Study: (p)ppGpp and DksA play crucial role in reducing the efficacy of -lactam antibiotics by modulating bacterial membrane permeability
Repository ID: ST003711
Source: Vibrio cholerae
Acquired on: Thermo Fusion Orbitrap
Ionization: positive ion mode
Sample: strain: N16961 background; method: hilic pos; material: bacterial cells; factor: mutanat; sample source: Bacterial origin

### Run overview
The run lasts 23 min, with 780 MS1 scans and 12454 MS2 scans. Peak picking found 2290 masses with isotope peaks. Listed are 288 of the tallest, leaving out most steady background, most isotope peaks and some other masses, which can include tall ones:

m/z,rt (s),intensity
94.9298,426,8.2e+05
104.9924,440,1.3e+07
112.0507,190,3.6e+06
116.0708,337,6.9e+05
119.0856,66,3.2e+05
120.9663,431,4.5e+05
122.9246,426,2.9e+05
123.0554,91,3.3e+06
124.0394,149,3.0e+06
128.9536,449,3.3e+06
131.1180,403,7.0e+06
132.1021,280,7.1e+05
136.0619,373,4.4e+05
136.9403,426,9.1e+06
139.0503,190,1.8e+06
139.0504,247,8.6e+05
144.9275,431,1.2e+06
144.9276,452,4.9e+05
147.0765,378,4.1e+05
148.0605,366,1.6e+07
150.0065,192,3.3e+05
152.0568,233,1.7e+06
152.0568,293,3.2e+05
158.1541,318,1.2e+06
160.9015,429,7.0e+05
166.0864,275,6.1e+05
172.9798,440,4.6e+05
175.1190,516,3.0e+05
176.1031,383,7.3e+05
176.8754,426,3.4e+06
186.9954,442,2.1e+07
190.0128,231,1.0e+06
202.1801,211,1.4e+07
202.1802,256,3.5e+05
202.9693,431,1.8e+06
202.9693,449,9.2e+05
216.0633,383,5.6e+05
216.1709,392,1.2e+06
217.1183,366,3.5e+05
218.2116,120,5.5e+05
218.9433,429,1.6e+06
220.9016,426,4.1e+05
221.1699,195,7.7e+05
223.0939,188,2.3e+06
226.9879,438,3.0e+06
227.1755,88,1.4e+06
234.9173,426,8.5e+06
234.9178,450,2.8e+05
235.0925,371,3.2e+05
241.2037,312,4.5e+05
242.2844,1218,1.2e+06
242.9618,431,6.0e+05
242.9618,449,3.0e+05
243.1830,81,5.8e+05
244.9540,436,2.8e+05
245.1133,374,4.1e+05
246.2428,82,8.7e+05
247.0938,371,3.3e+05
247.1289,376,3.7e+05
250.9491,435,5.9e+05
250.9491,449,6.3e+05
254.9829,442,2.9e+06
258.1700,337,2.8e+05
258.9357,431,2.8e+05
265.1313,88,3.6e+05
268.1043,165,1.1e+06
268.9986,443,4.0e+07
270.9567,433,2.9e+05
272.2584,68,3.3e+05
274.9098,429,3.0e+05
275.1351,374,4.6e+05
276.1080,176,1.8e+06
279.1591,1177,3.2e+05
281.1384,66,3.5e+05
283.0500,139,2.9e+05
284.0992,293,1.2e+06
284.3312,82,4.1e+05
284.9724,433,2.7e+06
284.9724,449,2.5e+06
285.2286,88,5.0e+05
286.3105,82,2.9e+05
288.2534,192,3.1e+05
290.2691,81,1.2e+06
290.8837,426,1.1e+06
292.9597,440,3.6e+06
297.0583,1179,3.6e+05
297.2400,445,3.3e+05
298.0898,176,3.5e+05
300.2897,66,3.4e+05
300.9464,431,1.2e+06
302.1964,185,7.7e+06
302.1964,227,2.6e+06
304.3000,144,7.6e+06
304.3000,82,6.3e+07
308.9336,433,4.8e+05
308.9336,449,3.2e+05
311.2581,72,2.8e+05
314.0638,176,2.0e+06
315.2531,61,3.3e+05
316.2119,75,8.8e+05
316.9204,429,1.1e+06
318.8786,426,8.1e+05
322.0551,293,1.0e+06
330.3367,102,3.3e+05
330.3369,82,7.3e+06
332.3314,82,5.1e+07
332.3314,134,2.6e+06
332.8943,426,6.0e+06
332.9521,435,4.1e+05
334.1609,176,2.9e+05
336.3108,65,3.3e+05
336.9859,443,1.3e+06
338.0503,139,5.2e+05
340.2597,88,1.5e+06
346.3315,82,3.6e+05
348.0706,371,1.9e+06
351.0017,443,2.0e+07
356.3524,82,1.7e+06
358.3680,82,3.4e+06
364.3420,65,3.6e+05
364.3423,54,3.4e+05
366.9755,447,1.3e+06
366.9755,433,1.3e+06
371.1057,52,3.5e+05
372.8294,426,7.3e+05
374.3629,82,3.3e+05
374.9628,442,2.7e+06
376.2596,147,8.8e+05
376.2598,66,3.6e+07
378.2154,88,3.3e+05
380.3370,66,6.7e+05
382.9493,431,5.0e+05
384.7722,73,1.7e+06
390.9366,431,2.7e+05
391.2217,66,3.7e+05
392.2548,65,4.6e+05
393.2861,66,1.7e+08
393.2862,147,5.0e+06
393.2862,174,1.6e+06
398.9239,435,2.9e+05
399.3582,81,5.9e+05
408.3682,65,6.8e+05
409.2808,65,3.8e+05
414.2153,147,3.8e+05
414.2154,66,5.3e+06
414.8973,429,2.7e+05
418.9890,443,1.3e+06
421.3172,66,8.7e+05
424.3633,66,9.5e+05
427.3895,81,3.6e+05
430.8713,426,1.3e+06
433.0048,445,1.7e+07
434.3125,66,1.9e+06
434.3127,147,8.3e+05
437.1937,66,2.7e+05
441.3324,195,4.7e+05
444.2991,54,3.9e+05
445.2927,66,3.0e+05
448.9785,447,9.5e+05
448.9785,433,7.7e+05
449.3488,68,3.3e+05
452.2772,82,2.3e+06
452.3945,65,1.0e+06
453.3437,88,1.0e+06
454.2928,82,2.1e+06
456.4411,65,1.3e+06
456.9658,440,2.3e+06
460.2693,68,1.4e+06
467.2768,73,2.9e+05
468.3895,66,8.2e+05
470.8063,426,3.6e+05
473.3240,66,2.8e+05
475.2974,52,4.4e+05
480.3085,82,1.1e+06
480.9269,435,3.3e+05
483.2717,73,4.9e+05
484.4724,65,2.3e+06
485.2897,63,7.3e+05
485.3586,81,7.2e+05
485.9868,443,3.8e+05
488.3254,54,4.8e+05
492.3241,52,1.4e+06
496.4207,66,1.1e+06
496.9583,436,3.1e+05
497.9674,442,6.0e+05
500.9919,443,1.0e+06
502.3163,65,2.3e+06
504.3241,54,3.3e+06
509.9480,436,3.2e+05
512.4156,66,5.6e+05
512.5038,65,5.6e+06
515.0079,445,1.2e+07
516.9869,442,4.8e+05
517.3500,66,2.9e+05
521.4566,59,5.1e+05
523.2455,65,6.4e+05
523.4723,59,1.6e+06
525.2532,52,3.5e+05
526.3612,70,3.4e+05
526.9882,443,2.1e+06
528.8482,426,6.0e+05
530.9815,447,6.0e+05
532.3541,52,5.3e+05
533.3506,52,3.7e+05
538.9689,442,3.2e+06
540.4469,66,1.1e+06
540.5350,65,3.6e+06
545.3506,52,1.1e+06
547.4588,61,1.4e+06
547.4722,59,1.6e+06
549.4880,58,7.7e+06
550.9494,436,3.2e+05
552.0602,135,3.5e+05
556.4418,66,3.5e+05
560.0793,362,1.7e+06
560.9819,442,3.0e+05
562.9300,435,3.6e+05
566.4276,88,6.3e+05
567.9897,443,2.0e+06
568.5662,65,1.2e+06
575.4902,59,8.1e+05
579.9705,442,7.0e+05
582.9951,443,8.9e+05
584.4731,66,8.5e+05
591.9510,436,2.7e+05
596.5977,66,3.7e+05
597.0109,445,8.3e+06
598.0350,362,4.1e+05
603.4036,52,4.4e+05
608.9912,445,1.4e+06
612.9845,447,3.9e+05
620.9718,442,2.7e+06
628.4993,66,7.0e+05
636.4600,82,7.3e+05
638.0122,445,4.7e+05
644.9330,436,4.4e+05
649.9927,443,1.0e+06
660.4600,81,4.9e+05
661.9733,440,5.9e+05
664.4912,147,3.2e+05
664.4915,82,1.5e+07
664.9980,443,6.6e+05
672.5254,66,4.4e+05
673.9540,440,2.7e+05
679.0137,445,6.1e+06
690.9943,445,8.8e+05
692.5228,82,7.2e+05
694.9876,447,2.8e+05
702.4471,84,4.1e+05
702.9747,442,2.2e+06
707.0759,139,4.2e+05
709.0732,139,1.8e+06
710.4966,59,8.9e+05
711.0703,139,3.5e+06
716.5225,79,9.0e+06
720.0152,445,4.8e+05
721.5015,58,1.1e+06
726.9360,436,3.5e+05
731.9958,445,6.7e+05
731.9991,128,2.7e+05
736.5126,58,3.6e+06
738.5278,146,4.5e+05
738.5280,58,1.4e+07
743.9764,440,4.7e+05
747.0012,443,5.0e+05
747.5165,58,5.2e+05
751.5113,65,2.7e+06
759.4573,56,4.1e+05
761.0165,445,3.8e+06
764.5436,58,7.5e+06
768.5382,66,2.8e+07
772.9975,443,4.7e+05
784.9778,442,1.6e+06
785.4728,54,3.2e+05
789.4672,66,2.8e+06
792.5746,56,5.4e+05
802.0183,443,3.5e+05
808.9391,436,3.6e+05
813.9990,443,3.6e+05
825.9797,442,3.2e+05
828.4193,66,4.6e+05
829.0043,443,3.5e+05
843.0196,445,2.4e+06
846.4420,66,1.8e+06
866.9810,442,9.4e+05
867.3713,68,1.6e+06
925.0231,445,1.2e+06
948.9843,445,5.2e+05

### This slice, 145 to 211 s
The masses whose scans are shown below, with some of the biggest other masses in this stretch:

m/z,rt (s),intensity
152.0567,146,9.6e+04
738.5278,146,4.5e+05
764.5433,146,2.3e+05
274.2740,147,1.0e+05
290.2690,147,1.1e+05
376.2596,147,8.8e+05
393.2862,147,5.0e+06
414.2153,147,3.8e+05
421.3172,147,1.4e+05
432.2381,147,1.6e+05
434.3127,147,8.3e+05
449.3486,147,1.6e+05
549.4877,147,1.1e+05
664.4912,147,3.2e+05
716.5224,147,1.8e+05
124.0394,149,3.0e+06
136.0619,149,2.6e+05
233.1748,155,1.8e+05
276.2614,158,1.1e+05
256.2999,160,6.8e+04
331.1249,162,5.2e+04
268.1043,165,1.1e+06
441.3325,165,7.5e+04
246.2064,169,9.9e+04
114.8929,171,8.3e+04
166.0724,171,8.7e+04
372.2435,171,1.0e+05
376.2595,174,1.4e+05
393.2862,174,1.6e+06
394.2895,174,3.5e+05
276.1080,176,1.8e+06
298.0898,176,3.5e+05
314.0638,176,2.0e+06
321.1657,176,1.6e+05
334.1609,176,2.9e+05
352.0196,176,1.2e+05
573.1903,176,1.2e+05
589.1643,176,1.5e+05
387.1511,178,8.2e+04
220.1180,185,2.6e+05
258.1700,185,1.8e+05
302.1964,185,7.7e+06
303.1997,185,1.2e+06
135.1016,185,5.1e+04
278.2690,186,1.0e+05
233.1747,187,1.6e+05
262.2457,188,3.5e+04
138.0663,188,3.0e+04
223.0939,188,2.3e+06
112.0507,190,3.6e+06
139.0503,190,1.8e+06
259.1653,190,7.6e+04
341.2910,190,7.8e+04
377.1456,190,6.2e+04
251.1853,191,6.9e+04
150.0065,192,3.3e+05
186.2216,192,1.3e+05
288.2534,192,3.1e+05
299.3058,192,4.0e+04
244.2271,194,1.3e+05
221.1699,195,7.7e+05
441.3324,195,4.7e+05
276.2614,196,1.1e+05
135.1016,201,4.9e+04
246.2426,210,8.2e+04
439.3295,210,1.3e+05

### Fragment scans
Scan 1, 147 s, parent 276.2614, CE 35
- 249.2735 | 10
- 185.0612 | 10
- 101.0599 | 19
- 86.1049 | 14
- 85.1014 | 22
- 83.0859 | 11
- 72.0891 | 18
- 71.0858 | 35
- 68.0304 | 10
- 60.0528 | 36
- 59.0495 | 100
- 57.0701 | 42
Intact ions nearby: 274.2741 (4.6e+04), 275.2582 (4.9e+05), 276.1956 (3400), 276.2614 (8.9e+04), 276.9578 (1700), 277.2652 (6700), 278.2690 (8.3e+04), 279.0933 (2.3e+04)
Ion C16H35O3+, likely [M+H]+ of C16H34O3; structure open. What was isolated is the M+1 isotope of that ion.

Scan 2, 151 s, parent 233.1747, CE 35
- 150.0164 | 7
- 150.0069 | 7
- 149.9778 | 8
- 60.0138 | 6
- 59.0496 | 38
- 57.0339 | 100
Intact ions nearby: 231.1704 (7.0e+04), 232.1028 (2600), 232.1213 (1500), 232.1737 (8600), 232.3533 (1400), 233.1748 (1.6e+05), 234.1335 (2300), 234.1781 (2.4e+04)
Best ion formula, uncertain: C12H25O4+.
Assigned peaks: 59.0496 C3H7O+ (C9H18O3 lost); 57.0339 C3H5O+ (C9H20O3 lost)

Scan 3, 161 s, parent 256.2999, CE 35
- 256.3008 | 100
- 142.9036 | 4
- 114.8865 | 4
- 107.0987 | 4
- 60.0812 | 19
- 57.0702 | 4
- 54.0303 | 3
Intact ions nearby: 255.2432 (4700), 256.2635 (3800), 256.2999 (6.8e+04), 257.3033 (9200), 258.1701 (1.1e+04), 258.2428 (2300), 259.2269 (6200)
Ion formula C17H38N+; adduct and structure open.
Assigned peaks: 256.3008 C17H38N+ precursor; 60.0812 C3H10N+ (C14H28 lost); 57.0702 C4H9+ (C13H29N lost)

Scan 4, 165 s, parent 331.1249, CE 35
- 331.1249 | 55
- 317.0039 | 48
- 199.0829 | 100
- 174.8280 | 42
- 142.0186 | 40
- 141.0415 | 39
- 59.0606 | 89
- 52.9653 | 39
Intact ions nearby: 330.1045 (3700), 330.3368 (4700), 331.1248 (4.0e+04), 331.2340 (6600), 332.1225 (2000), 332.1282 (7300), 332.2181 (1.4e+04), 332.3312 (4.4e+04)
Ion C12H19N4O7+, likely [M+H]+ of C12H18N4O7; structure open. This scan alone may not settle the call.
Assigned peaks: 331.1249 C12H19N4O7+ precursor; 199.0829 C7H11N4O3+ (C5H8O4 lost); 141.0415 C4H5N4O2+ (C8H14O5 lost); 59.0606 C2H7N2+

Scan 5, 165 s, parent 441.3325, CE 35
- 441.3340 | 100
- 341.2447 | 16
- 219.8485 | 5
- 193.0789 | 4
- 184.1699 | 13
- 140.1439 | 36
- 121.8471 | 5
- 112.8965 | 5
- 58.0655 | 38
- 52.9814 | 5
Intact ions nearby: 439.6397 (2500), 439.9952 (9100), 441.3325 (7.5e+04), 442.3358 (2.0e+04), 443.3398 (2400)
Ion C24H45N2O5+, likely [M+H]+ of C24H44N2O5; structure open.
Assigned peaks: 441.3340 C24H45N2O5+ precursor; 341.2447 C18H33N2O4+ (C6H12O lost); 184.1699 C11H22NO+; 140.1439 C9H18N+; 58.0655 C3H8N+

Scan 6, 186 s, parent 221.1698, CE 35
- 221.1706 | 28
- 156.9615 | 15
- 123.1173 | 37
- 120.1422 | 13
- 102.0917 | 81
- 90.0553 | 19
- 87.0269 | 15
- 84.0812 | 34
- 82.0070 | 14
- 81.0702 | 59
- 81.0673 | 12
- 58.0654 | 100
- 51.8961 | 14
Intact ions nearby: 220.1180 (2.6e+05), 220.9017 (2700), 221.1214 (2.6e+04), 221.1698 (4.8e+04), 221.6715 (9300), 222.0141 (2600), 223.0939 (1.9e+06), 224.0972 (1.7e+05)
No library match. Formula: undetermined.

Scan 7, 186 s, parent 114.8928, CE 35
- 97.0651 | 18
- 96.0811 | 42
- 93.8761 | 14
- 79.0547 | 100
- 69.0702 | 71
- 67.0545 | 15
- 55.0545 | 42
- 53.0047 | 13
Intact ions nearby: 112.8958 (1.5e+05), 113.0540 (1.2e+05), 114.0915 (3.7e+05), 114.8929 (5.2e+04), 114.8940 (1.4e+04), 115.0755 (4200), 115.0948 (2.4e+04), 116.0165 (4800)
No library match. Formula: undetermined.

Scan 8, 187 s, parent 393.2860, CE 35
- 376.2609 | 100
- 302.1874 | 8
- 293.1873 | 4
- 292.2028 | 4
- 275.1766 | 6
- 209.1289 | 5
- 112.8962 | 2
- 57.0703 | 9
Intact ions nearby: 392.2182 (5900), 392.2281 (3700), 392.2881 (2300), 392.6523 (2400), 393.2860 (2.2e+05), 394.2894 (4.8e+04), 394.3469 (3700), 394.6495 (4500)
Tentatively CC(C)(C)C(=O)Nc1cc(NC(=O)C(C)(C)C)cc(NC(=O)C(C)(C)C)c1 or a related isomer (C21H33N3O3, [M+NH4]+). Likely class: Benzene and substituted derivatives.
Possible structures for C21H33N3O3 [M+NH4]+ (probability): 0.36 CC(C)(C)C(=O)Nc1cc(NC(=O)C(C)(C)C)cc(NC(=O)C(C)(C)C)c1; 0.64 none of these
Assigned peaks: 376.2609 C21H34N3O3+ (NH3 lost); 275.1766 C16H23N2O2+ (C5H14N2O lost); 209.1289 C11H17N2O2+ (C10H20N2O lost); 57.0703 C4H9+

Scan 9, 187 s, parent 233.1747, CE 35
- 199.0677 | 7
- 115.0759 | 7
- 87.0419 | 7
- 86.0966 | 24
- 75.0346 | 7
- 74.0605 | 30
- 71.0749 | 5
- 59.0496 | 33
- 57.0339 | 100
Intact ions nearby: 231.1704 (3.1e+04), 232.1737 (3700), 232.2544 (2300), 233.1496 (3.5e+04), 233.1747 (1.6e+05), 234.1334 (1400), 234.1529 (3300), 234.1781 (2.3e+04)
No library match. Formula: undetermined.

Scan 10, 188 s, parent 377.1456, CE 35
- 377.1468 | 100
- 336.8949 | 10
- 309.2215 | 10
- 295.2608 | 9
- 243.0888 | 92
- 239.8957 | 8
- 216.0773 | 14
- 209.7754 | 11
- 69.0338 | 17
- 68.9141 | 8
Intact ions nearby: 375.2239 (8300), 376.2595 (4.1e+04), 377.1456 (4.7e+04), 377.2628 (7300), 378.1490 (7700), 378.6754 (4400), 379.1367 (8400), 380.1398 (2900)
Tentatively Riboflavin, Cc1cc2nc3c(=O)[nH]c(=O)nc-3n(CC(O)C(O)C(O)CO)c2cc1C (C17H20N4O6, [M+H]+). Likely class: Pteridines and derivatives.
Possible structures for C17H20N4O6 [M+H]+ (probability): 0.61 Riboflavin, Cc1cc2nc3c(=O)[nH]c(=O)nc-3n(CC(O)C(O)C(O)CO)c2cc1C; 0.12 Cc1ccc2nc3c(=O)[nH]c(=O)nc-3n(CC(O)C(O)C(O)CO)c2c1C; 0.08 Cc1ccc2c(nc3c(=O)[nH]c(=O)nc-3n2CC(O)C(O)C(O)CO)c1C; 0.19 none of these
Assigned peaks: 377.1468 C17H21N4O6+ precursor; 243.0888 C12H11N4O2+ (C5H10O4 lost); 216.0773 C11H10N3O2+ (C6H11NO4 lost); 69.0338 C4H5O+

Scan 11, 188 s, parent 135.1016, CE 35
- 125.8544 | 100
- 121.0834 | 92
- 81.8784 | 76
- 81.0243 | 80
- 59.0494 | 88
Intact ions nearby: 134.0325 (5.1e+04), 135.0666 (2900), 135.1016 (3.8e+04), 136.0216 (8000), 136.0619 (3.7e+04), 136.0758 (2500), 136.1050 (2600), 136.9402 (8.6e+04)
Ion C6H15O3+, likely [M+H]+ of C6H14O3; structure open. Some main peaks are unassigned, so the spectrum may be mixed.

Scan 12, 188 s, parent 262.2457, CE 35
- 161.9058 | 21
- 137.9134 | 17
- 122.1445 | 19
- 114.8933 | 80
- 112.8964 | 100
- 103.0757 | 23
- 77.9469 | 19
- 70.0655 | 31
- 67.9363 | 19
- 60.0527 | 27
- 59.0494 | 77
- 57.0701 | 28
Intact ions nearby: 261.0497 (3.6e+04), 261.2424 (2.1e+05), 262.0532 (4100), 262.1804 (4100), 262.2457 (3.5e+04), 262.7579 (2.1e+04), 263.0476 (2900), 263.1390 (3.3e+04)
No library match. Formula: undetermined.

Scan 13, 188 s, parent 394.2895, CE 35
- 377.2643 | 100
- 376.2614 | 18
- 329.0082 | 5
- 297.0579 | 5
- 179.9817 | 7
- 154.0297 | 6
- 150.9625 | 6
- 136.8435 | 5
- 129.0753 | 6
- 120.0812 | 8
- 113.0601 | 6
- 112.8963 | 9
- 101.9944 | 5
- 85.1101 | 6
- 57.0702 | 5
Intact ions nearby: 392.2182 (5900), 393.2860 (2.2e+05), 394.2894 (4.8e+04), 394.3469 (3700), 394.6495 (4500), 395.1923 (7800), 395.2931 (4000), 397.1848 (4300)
Best ion formula, uncertain: C21H37N4O3+. What was isolated is the M+1 isotope of that ion.

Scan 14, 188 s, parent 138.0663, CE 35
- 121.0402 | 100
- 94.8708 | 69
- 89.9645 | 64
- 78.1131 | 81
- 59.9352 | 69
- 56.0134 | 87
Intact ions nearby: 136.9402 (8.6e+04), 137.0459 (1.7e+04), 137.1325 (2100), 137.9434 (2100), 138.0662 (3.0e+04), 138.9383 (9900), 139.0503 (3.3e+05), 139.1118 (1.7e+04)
Tentatively isoniazid, NNC(=O)c1ccncc1 (C6H7N3O, [M+H]+). Some main peaks are unassigned, so the spectrum may be mixed.

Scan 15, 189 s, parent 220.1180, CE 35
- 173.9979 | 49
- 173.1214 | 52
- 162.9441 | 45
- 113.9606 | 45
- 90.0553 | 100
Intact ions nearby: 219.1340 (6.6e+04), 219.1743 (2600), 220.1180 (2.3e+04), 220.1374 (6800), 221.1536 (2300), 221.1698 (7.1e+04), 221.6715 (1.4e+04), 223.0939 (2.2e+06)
Ion C9H18NO5+, likely [M+H]+ of C9H17NO5; structure open. Some main peaks are unassigned, so the spectrum may be mixed.

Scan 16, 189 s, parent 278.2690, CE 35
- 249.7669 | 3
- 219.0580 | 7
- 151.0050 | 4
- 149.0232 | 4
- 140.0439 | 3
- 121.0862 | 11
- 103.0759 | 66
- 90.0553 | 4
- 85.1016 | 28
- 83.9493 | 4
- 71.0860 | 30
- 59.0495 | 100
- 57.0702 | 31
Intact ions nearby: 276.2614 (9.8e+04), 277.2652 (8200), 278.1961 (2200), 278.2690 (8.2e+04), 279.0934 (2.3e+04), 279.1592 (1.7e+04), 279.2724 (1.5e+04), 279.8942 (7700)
Tentatively 1-[2-(2-methoxyethoxy)ethoxy]decane, CCCCCCCCCCOCCOCCOC or a related isomer (C15H32O3, [M+NH4]+). Likely class: Organooxygen compounds.
Assigned peaks: 121.0862 C5H13O3+ (C10H23N lost); 103.0759 C5H11O2+; 85.1016 C6H13+; 71.0860 C5H11+; 59.0495 C3H7O+; 57.0702 C4H9+

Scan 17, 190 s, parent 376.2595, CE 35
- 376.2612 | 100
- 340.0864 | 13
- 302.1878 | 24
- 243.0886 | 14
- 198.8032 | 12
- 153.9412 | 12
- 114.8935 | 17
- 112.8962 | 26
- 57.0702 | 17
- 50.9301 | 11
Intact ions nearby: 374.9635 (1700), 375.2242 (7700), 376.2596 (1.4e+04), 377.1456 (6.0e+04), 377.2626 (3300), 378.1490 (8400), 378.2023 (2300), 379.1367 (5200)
Appears at about the same time as scan 8, and the two masses fit one molecule, C21H33N3O3, as [M+NH4]+ there and [M+H]+ here. That would make the ion C21H34N3O3+.

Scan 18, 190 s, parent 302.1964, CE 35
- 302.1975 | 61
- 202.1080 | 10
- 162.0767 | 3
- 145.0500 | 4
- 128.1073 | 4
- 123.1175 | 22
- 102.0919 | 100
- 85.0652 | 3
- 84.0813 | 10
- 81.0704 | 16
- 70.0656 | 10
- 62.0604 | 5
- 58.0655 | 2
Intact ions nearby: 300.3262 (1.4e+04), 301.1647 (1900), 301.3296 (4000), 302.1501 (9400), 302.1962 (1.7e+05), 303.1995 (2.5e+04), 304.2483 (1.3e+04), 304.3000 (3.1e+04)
Tentatively CC1(C)CC(OC(=O)CCC(=O)O)CC(C)(C)N1CCO (C15H27NO5, [M+H]+).
Possible structures for C15H27NO5 [M+H]+ (probability): 0.63 CC1(C)CC(OC(=O)CCC(=O)O)CC(C)(C)N1CCO; 0.05 CC1(C)CC(O)CC(C)(C)N1CCOC(=O)CCC(=O)O; 0.04 CCON1C(C)(C)CC(OC(=O)CCC(=O)O)CC1(C)C; 0.03 CC(O)N1C(C)(C)CC(OC(=O)CCC(=O)O)CC1(C)C; 0.25 none of these
Assigned peaks: 302.1975 C15H28NO5+ precursor; 202.1080 C9H16NO4+ (C6H12O lost); 145.0500 C6H9O4+ (C9H19NO lost); 128.1073 C7H14NO+ (C8H14O4 lost); 123.1175 C9H15+ (C6H13NO5 lost); 102.0919 C5H12NO+; 84.0813 C5H10N+; 81.0704 C6H9+; 70.0656 C4H8N+; 62.0604 C2H8NO+

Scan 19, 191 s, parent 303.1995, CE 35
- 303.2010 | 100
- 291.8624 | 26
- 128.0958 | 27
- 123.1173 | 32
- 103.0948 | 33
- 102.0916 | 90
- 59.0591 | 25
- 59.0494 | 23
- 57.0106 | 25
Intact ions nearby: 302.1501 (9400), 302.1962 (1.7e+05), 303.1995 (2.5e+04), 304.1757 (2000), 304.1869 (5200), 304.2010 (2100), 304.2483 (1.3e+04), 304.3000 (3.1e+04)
Ion C15H28NO5+, likely [M+H]+ of C15H27NO5; structure open. What was isolated is the M+1 isotope of that ion.

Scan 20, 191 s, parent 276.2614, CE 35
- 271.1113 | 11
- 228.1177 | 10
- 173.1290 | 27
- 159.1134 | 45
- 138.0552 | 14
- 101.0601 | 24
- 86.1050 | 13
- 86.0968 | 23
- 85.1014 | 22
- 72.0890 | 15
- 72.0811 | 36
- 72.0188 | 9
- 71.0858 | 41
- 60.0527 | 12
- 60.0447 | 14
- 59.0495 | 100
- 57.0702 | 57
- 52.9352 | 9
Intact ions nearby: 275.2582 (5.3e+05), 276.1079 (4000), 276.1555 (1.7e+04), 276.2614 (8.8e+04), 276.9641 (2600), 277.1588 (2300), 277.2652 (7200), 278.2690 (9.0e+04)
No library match. Formula: undetermined.

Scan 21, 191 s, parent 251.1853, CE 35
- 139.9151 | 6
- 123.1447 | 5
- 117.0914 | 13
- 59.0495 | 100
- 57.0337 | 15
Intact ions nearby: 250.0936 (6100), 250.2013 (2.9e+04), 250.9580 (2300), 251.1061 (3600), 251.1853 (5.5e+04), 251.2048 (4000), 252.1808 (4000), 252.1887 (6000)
Tentatively Tetrapropylene glycol, CC(O)COC(C)COC(C)COC(C)CO or a related isomer (C12H26O5, [M+H]+).
Possible structures for C12H26O5 [M+H]+ (probability): 0.38 Tetrapropylene glycol, CC(O)COC(C)COC(C)COC(C)CO; 0.07 CC(O)COCC(C)OC(C)COCC(C)O; 0.06 1-[2-[2-(2-hydroxypropoxy)propoxy]propoxy]propan-2-ol, CC(O)COCC(C)OCC(C)OCC(C)O; 0.04 3-[3-[3-(3-hydroxypropoxy)propoxy]propoxy]propan-1-ol, OCCCOCCCOCCCOCCCO; 0.45 none of these
Assigned peaks: 117.0914 C6H13O2+ (C6H14O3 lost); 59.0495 C3H7O+ (C9H20O4 lost); 57.0337 C3H5O+

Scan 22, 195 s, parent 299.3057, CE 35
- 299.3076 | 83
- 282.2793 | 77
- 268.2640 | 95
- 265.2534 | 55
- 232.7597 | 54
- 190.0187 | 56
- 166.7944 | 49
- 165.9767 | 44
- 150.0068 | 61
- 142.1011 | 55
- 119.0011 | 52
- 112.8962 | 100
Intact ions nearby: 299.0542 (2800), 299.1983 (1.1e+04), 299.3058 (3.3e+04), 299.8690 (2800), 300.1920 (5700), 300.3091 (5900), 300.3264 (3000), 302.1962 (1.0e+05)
Best ion formula, uncertain: C18H39N2O+. Some main peaks are unassigned, so the spectrum may be mixed.

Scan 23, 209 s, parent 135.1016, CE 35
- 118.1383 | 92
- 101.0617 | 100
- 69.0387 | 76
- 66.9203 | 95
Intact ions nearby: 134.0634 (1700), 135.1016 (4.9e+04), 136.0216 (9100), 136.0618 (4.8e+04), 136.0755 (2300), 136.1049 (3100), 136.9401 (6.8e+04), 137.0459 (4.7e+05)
Ion C6H15O3+, likely [M+H]+ of C6H14O3; structure open. Some main peaks are unassigned, so the spectrum may be mixed.

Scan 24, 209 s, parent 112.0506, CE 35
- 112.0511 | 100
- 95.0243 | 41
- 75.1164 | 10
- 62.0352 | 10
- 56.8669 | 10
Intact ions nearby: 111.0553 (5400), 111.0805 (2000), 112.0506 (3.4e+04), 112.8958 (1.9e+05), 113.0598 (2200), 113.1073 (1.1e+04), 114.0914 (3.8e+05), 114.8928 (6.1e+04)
Ion C4H6N3O+, likely [M+H]+ of C4H5N3O; structure open. This scan alone may not settle the call.
Possible structures for C4H5N3O [M+H]+ (probability): 0.39 Cytosine, N=c1ccnc(O)[nH]1; 0.07 Imexon, NC1=NC(=O)N2CC12; 0.03 1H-pyrazole-4-carboxamide, NC(=O)c1cn[nH]c1; 0.51 none of these
Assigned peaks: 112.0511 C4H6N3O+ precursor; 95.0243 C4H3N2O+ (NH3 lost)

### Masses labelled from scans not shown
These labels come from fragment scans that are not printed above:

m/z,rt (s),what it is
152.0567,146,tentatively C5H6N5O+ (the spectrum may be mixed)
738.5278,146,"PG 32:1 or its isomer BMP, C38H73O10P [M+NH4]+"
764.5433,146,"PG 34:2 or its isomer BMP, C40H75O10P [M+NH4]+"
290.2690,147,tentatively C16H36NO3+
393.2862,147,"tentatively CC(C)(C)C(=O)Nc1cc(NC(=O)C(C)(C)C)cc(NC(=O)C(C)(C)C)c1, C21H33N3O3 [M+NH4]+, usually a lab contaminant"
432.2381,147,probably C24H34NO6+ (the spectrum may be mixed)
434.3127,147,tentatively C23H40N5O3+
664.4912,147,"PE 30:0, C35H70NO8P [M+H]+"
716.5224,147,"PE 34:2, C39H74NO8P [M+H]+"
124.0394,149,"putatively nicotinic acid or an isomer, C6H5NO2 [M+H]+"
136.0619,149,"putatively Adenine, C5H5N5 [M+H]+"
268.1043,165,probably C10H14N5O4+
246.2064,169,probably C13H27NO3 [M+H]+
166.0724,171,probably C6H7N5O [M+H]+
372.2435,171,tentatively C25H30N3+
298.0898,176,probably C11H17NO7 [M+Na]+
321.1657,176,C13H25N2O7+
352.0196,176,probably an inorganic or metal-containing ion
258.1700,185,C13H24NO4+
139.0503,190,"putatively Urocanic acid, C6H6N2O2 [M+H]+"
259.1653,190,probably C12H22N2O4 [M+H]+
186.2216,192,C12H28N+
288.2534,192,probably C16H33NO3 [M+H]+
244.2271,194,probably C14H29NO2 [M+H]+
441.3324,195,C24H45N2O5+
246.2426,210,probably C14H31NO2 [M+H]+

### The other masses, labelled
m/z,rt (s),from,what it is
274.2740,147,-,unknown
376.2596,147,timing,"probably [M+H]+ of the molecule that gives 393.2862 (C21H33N3O3), usually a lab contaminant"
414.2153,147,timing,"probably [M+K]+ of the molecule that gives 393.2862 (C21H33N3O3), usually a lab contaminant"
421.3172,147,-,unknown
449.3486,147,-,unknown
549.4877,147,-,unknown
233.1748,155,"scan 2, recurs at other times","tentatively C12H25O4+ (perhaps background, or a peak's tail)"
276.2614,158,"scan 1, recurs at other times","perhaps an isotope peak of C16H35O3+ (perhaps background, or a peak's tail)"
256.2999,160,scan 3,C17H38N+
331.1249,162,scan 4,probably C12H18N4O7 [M+H]+
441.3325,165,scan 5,probably C24H44N2O5 [M+H]+
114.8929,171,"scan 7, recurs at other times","unknown (perhaps background, or a peak's tail)"
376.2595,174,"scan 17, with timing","probably [M+H]+ of the molecule that gives 393.2862 (C21H33N3O3), usually a lab contaminant"
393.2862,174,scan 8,"tentatively CC(C)(C)C(=O)Nc1cc(NC(=O)C(C)(C)C)cc(NC(=O)C(C)(C)C)c1 or an isomer, C21H33N3O3 [M+NH4]+, usually a lab contaminant"
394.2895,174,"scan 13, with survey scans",probably an isotope peak of 393.2862
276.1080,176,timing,probably [M+H]+ of the molecule that gives 298.0898 (C11H17NO7)
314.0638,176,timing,probably [M+K]+ of the molecule that gives 298.0898 (C11H17NO7)
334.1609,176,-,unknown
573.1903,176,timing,probably [2M+Na]+ of the molecule that gives 298.0898 (C11H17NO7)
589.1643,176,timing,probably [2M+K]+ of the molecule that gives 298.0898 (C11H17NO7)
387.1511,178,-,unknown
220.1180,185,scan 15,probably C9H17NO5 [M+H]+ (the spectrum may be mixed)
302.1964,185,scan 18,"tentatively CC1(C)CC(OC(=O)CCC(=O)O)CC(C)(C)N1CCO, C15H27NO5 [M+H]+, usually a lab contaminant"
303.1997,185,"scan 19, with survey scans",probably an isotope peak of 302.1964
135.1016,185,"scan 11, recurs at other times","probably C6H14O3 [M+H]+ (the spectrum may be mixed) (perhaps background, or a peak's tail)"
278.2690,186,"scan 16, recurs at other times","tentatively 1-[2-(2-methoxyethoxy)ethoxy]decane or an isomer, C15H32O3 [M+NH4]+, usually a lab contaminant (perhaps background, or a peak's tail)"
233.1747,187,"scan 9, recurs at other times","unknown (perhaps background, or a peak's tail)"
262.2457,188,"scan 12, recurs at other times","unknown (perhaps background, or a peak's tail)"
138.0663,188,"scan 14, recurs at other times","tentatively isoniazid, C6H7N3O [M+H]+ (the spectrum may be mixed) (perhaps background, or a peak's tail)"
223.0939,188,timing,probably [2M+H]+ of the molecule that gives 112.0507 (C4H5N3O)
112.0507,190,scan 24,probably C4H5N3O [M+H]+
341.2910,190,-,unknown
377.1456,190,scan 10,"tentatively Riboflavin, C17H20N4O6 [M+H]+"
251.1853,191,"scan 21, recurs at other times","tentatively Tetrapropylene glycol or an isomer, C12H26O5 [M+H]+, usually a lab contaminant (perhaps background, or a peak's tail)"
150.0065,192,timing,probably [M+K]+ of the molecule that gives 112.0507 (C4H5N3O)
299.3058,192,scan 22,tentatively C18H39N2O+ (the spectrum may be mixed)
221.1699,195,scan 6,unknown
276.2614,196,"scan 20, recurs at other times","unknown (perhaps background, or a peak's tail)"
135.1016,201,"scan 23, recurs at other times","probably C6H14O3 [M+H]+ (the spectrum may be mixed) (perhaps background, or a peak's tail)"
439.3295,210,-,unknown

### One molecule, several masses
- At 147 s, 3 masses probably come from one molecule, tentatively CC(C)(C)C(=O)Nc1cc(NC(=O)C(C)(C)C)cc(NC(=O)C(C)(C)C)c1 (C21H33N3O3), usually a lab contaminant: 393.2862 [M+NH4]+, 376.2596 [M+H]+ and 414.2153 [M+K]+.
- At 174 s, 2 masses probably come from one molecule, tentatively CC(C)(C)C(=O)Nc1cc(NC(=O)C(C)(C)C)cc(NC(=O)C(C)(C)C)c1 or an isomer (C21H33N3O3), usually a lab contaminant: 393.2862 [M+NH4]+ and 376.2595 [M+H]+.
- At 176 s, 5 masses probably come from one molecule, C11H17NO7: 298.0898 [M+Na]+, 276.1080 [M+H]+, 314.0638 [M+K]+, 573.1903 [2M+Na]+ and 589.1643 [2M+K]+.
- At 190 s, 3 masses probably come from one molecule, C4H5N3O: 112.0507 [M+H]+, 150.0065 [M+K]+ and 223.0939 [2M+H]+.